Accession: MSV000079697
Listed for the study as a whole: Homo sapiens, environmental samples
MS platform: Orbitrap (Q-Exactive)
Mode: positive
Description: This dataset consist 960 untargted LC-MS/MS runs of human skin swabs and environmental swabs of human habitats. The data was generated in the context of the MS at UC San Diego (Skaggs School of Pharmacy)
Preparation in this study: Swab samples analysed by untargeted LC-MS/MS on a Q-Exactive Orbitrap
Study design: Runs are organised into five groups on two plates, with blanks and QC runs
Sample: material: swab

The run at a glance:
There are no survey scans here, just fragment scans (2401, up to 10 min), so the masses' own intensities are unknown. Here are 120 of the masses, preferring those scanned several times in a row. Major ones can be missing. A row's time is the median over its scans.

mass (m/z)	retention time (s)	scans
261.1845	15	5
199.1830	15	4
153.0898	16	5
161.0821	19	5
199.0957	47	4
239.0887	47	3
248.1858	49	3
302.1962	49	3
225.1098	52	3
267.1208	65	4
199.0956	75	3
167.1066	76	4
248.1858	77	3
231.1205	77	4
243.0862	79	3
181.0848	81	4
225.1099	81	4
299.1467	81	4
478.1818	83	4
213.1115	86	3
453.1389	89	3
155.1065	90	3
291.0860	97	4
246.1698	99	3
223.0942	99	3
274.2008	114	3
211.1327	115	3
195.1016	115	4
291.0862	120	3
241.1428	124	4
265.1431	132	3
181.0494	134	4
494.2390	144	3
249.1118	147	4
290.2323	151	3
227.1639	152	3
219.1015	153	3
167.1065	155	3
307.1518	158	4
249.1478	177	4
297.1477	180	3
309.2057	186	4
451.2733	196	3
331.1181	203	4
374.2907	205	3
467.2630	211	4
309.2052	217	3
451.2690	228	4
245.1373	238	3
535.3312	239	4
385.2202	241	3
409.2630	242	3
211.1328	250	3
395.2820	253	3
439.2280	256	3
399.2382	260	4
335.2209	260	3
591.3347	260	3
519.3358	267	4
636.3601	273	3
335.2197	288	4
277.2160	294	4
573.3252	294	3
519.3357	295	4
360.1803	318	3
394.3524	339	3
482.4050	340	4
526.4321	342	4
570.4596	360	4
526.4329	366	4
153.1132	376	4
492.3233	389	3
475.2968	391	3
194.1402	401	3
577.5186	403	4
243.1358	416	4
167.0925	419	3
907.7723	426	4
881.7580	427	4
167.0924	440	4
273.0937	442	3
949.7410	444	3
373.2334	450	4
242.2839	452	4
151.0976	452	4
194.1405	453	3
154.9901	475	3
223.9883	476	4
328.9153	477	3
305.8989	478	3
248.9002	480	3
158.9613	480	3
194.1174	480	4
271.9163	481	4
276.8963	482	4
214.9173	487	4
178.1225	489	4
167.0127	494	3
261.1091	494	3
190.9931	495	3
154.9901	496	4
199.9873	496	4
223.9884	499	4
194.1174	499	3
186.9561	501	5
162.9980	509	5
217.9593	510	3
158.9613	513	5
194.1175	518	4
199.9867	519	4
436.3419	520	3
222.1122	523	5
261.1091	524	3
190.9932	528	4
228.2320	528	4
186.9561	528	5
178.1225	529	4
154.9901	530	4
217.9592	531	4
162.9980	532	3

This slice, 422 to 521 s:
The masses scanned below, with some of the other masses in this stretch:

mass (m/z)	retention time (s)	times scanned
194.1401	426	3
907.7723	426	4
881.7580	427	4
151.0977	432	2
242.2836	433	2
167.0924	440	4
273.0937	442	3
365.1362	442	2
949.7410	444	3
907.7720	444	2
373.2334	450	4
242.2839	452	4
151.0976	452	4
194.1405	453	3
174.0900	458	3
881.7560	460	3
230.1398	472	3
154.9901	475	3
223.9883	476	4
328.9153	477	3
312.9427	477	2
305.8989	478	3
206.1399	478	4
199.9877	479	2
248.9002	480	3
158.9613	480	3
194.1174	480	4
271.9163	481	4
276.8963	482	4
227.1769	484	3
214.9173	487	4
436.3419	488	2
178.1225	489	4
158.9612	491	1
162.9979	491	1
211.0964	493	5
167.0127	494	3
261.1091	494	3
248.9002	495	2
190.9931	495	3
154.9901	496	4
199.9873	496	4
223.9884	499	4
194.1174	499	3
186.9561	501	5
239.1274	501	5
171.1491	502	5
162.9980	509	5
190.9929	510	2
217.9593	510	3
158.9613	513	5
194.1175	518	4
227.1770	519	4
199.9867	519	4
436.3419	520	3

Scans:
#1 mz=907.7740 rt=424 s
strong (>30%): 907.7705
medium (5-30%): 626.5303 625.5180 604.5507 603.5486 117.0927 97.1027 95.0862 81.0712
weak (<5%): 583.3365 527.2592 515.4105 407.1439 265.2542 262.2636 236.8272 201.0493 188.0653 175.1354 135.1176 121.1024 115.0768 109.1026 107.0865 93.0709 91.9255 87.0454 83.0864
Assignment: Best ion formula, uncertain: C57H104NaO6+. Likely class: Glycerolipids.
Assigned peaks:
- 83.0864 C6H11+
- 93.0709 C7H9+
- 95.0862 C7H11+
- 107.0865 C8H11+
- 135.1176 C10H15+
- 265.2542 C18H33O+
- 603.5486 C41H72NaO+
- 626.5303 C41H70O4+•
- 907.7705 C57H104NaO6+ precursor

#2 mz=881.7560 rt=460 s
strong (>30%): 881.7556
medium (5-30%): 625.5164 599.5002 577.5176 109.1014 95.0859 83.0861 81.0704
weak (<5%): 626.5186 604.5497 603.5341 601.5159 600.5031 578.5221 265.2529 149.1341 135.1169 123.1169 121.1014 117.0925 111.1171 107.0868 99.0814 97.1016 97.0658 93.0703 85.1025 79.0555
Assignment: Ion C55H102NaO6+, likely [M+Na]+ of C55H102O6; structure open. Likely class: Glycerolipids.
Assigned peaks:
- 81.0704 C6H9+
- 83.0861 C6H11+
- 93.0703 C7H9+
- 95.0859 C7H11+
- 97.0658 C6H9O+
- 97.1016 C7H13+
- 99.0814 C6H11O+
- 109.1014 C8H13+
- 111.1171 C8H15+
- 123.1169 C9H15+
- 135.1169 C10H15+
- 265.2529 C18H33O+
- 599.5002 C37H68NaO4+
- 601.5159 C37H70NaO4+
- 625.5164 C39H70NaO4+
- 881.7556 C55H102NaO6+ precursor

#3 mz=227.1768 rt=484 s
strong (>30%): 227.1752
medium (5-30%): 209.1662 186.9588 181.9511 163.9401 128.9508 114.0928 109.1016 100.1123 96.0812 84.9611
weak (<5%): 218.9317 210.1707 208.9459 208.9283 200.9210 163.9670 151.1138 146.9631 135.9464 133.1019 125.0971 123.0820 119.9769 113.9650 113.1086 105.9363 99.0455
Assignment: The ion at 114.0928 would be the monomer if this is a proton-bound dimer. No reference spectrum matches. No formula scored well. Losses from the precursor: H2O to 209.1662. Fragments with one fitting formula: 109.1016 C8H13+, 100.1123 C6H14N+, 96.0812 C6H10N+.

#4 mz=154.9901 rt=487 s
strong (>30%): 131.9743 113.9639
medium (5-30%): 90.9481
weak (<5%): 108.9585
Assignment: Likely inorganic or metal-containing ion.

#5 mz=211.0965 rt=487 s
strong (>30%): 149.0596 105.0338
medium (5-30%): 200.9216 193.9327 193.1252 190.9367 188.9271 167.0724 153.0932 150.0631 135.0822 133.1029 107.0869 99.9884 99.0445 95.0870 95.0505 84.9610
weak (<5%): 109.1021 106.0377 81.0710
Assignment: [M+H]+ of C11H14O4; best candidate, uncertain: 2-(2-Hydroxyethoxy)ethyl benzoate, O=C(OCCOCCO)c1ccccc1. Likely class: Benzene and substituted derivatives.
Structure candidates for C11H14O4 [M+H]+, most likely first:
- 2-(2-Hydroxyethoxy)ethyl benzoate, O=C(OCCOCCO)c1ccccc1 54%
- not listed 46%
Assigned peaks:
- 81.0710 C6H9+
- 99.0445 C5H7O2+
- 105.0338 C7H5O+
- 109.1021 C8H13+
- 149.0596 C9H9O2+ (loss of C2H6O2)

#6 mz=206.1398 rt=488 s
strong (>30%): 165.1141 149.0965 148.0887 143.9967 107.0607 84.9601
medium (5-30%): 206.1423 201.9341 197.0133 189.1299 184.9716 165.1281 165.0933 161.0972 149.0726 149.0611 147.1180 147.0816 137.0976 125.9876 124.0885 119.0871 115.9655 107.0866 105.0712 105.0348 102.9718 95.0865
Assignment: Best ion formula, uncertain: C10H16N5+. This spectrum alone may not be enough to confirm it. Some main peaks are unassigned, so the spectrum may be mixed.

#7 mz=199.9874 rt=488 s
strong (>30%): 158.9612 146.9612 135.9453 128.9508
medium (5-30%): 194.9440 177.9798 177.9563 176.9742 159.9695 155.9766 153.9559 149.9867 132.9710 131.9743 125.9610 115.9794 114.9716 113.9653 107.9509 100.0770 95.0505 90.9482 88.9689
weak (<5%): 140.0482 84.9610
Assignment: Likely inorganic or metal-containing ion.

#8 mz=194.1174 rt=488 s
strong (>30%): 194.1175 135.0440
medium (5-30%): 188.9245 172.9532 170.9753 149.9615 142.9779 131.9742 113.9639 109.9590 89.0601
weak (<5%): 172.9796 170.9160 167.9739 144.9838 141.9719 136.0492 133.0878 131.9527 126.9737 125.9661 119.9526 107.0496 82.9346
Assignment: Best ion formula, uncertain: C11H16NO2+.

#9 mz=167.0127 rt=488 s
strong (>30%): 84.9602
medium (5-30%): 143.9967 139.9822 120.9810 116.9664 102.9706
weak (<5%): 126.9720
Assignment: Likely inorganic or metal-containing ion.

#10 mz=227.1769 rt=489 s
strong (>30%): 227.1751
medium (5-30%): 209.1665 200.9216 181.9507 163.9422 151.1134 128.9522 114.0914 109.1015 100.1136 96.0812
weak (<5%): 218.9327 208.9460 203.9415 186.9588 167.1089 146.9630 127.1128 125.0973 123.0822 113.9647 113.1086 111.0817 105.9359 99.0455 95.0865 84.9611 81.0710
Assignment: Best ion formula, uncertain: C12H23N2O2+.

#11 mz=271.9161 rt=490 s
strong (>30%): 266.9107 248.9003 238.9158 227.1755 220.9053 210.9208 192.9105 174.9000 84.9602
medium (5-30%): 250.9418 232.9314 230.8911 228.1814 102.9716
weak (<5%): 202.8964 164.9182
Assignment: Likely inorganic or metal-containing ion.

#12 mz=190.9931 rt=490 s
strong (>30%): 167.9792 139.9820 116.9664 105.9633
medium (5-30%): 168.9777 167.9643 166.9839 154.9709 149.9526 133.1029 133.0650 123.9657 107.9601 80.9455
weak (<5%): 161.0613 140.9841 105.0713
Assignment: Likely inorganic or metal-containing ion.

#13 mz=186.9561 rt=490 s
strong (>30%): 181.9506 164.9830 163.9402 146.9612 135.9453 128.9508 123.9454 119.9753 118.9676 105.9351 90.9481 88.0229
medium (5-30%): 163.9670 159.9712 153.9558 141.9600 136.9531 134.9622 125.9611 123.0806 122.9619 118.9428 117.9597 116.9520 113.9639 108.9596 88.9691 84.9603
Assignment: Likely inorganic or metal-containing ion.

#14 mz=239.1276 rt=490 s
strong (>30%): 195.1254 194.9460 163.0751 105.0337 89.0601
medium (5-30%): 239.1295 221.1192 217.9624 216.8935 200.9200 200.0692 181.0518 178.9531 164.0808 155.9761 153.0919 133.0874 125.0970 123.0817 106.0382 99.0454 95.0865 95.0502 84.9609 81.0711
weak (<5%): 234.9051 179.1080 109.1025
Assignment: Ion C13H19O4+, likely [M+H]+ of C13H18O4; structure open. Likely class: Benzene and substituted derivatives. This scan alone may not settle the call.
Assigned peaks:
- 89.0601 C4H9O2+
- 95.0502 C6H7O+
- 95.0865 C7H11+
- 105.0337 C7H5O+
- 153.0919 C9H13O2+ (loss of C4H6O2)
- 163.0751 C10H11O2+ (loss of C3H8O2)
- 239.1295 C13H19O4+ precursor

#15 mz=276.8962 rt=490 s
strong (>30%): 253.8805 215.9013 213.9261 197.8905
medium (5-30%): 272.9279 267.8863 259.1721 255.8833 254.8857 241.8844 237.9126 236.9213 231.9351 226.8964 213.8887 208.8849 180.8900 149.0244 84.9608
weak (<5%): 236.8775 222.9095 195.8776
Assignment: Likely inorganic or metal-containing ion.

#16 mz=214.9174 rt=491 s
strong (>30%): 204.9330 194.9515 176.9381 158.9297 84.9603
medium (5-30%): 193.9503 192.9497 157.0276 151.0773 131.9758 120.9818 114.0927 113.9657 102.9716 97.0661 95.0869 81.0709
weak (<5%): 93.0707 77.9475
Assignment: Likely inorganic or metal-containing ion.

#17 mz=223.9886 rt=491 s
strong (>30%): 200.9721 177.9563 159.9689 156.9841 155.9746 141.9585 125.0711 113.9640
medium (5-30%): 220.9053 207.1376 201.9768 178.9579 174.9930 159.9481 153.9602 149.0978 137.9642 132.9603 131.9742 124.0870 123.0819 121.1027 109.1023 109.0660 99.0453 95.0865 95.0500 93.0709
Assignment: Likely inorganic or metal-containing ion.

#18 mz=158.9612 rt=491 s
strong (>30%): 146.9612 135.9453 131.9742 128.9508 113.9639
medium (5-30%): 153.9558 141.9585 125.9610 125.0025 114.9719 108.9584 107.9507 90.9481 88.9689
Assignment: Likely inorganic or metal-containing ion.

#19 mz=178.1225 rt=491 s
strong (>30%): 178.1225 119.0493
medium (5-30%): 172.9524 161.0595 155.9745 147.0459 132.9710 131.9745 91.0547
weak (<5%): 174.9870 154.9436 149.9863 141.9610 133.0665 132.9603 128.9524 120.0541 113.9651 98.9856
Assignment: Best ion formula, uncertain: C11H16NO+.
Assigned peaks:
- 91.0547 C7H7+ (loss of C4H9NO)
- 119.0493 C8H7O+ (loss of C3H9N)
- 178.1225 C11H16NO+ precursor

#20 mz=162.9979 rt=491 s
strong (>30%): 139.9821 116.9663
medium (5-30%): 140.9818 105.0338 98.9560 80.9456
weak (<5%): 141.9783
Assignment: Likely inorganic or metal-containing ion.

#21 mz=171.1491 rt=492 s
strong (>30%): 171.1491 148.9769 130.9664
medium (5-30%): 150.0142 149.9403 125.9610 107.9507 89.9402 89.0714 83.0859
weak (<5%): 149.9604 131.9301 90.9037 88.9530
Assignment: Best ion formula, uncertain: C9H19N2O+. This spectrum alone may not be enough to confirm it. Some main peaks are unassigned, so the spectrum may be mixed.

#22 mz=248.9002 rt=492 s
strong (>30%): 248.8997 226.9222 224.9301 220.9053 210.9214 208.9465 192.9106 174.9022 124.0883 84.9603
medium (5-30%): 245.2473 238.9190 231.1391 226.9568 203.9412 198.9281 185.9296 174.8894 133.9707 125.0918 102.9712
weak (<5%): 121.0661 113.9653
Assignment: Likely inorganic or metal-containing ion.

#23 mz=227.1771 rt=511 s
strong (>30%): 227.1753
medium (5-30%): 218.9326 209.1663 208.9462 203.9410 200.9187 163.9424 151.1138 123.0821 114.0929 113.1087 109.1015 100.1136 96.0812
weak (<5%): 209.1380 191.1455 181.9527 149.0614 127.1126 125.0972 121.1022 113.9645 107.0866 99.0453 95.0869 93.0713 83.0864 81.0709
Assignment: Best ion formula, uncertain: C12H23N2O2+.

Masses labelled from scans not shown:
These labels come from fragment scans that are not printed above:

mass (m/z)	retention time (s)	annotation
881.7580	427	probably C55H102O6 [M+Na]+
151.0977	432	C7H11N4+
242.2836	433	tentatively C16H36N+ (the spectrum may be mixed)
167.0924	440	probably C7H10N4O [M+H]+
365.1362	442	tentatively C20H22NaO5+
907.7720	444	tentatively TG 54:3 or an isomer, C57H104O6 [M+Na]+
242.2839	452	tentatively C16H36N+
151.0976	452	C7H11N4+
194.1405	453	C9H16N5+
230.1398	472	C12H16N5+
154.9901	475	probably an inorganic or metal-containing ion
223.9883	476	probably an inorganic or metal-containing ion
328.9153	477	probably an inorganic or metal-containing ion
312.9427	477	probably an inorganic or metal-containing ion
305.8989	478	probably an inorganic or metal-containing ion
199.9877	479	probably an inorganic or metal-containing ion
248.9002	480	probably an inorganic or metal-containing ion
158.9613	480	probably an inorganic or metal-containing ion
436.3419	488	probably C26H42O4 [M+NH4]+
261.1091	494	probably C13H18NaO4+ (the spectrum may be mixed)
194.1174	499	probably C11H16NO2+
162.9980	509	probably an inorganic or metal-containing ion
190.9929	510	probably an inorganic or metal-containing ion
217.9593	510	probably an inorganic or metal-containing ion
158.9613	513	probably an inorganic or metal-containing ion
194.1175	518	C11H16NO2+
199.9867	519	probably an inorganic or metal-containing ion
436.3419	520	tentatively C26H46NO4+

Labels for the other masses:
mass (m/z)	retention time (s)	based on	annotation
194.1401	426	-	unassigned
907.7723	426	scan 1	tentatively C57H104NaO6+
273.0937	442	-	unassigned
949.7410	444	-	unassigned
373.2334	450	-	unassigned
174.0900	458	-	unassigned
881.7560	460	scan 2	probably C55H102O6 [M+Na]+
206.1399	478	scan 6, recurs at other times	tentatively C10H16N5+ (the spectrum may be mixed) (perhaps background, or a peak's tail)
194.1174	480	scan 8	tentatively C11H16NO2+
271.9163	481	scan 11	probably an inorganic or metal-containing ion
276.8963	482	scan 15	probably an inorganic or metal-containing ion
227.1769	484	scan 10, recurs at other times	tentatively C12H23N2O2+ (perhaps background, or a peak's tail)
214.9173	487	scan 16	probably an inorganic or metal-containing ion
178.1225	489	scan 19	tentatively C11H16NO+
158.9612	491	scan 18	probably an inorganic or metal-containing ion
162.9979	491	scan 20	probably an inorganic or metal-containing ion
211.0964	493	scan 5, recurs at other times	tentatively 2-(2-Hydroxyethoxy)ethyl benzoate, C11H14O4 [M+H]+, usually a lab contaminant (perhaps background, or a peak's tail)
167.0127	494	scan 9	probably an inorganic or metal-containing ion
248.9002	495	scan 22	probably an inorganic or metal-containing ion
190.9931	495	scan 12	probably an inorganic or metal-containing ion
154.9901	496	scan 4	probably an inorganic or metal-containing ion
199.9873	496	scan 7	probably an inorganic or metal-containing ion
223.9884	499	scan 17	probably an inorganic or metal-containing ion
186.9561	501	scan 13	probably an inorganic or metal-containing ion
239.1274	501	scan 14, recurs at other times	probably C13H18O4 [M+H]+ (perhaps background, or a peak's tail)
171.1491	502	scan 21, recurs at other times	tentatively C9H19N2O+ (the spectrum may be mixed) (perhaps background, or a peak's tail)
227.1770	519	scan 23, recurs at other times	tentatively C12H23N2O2+ (perhaps background, or a peak's tail)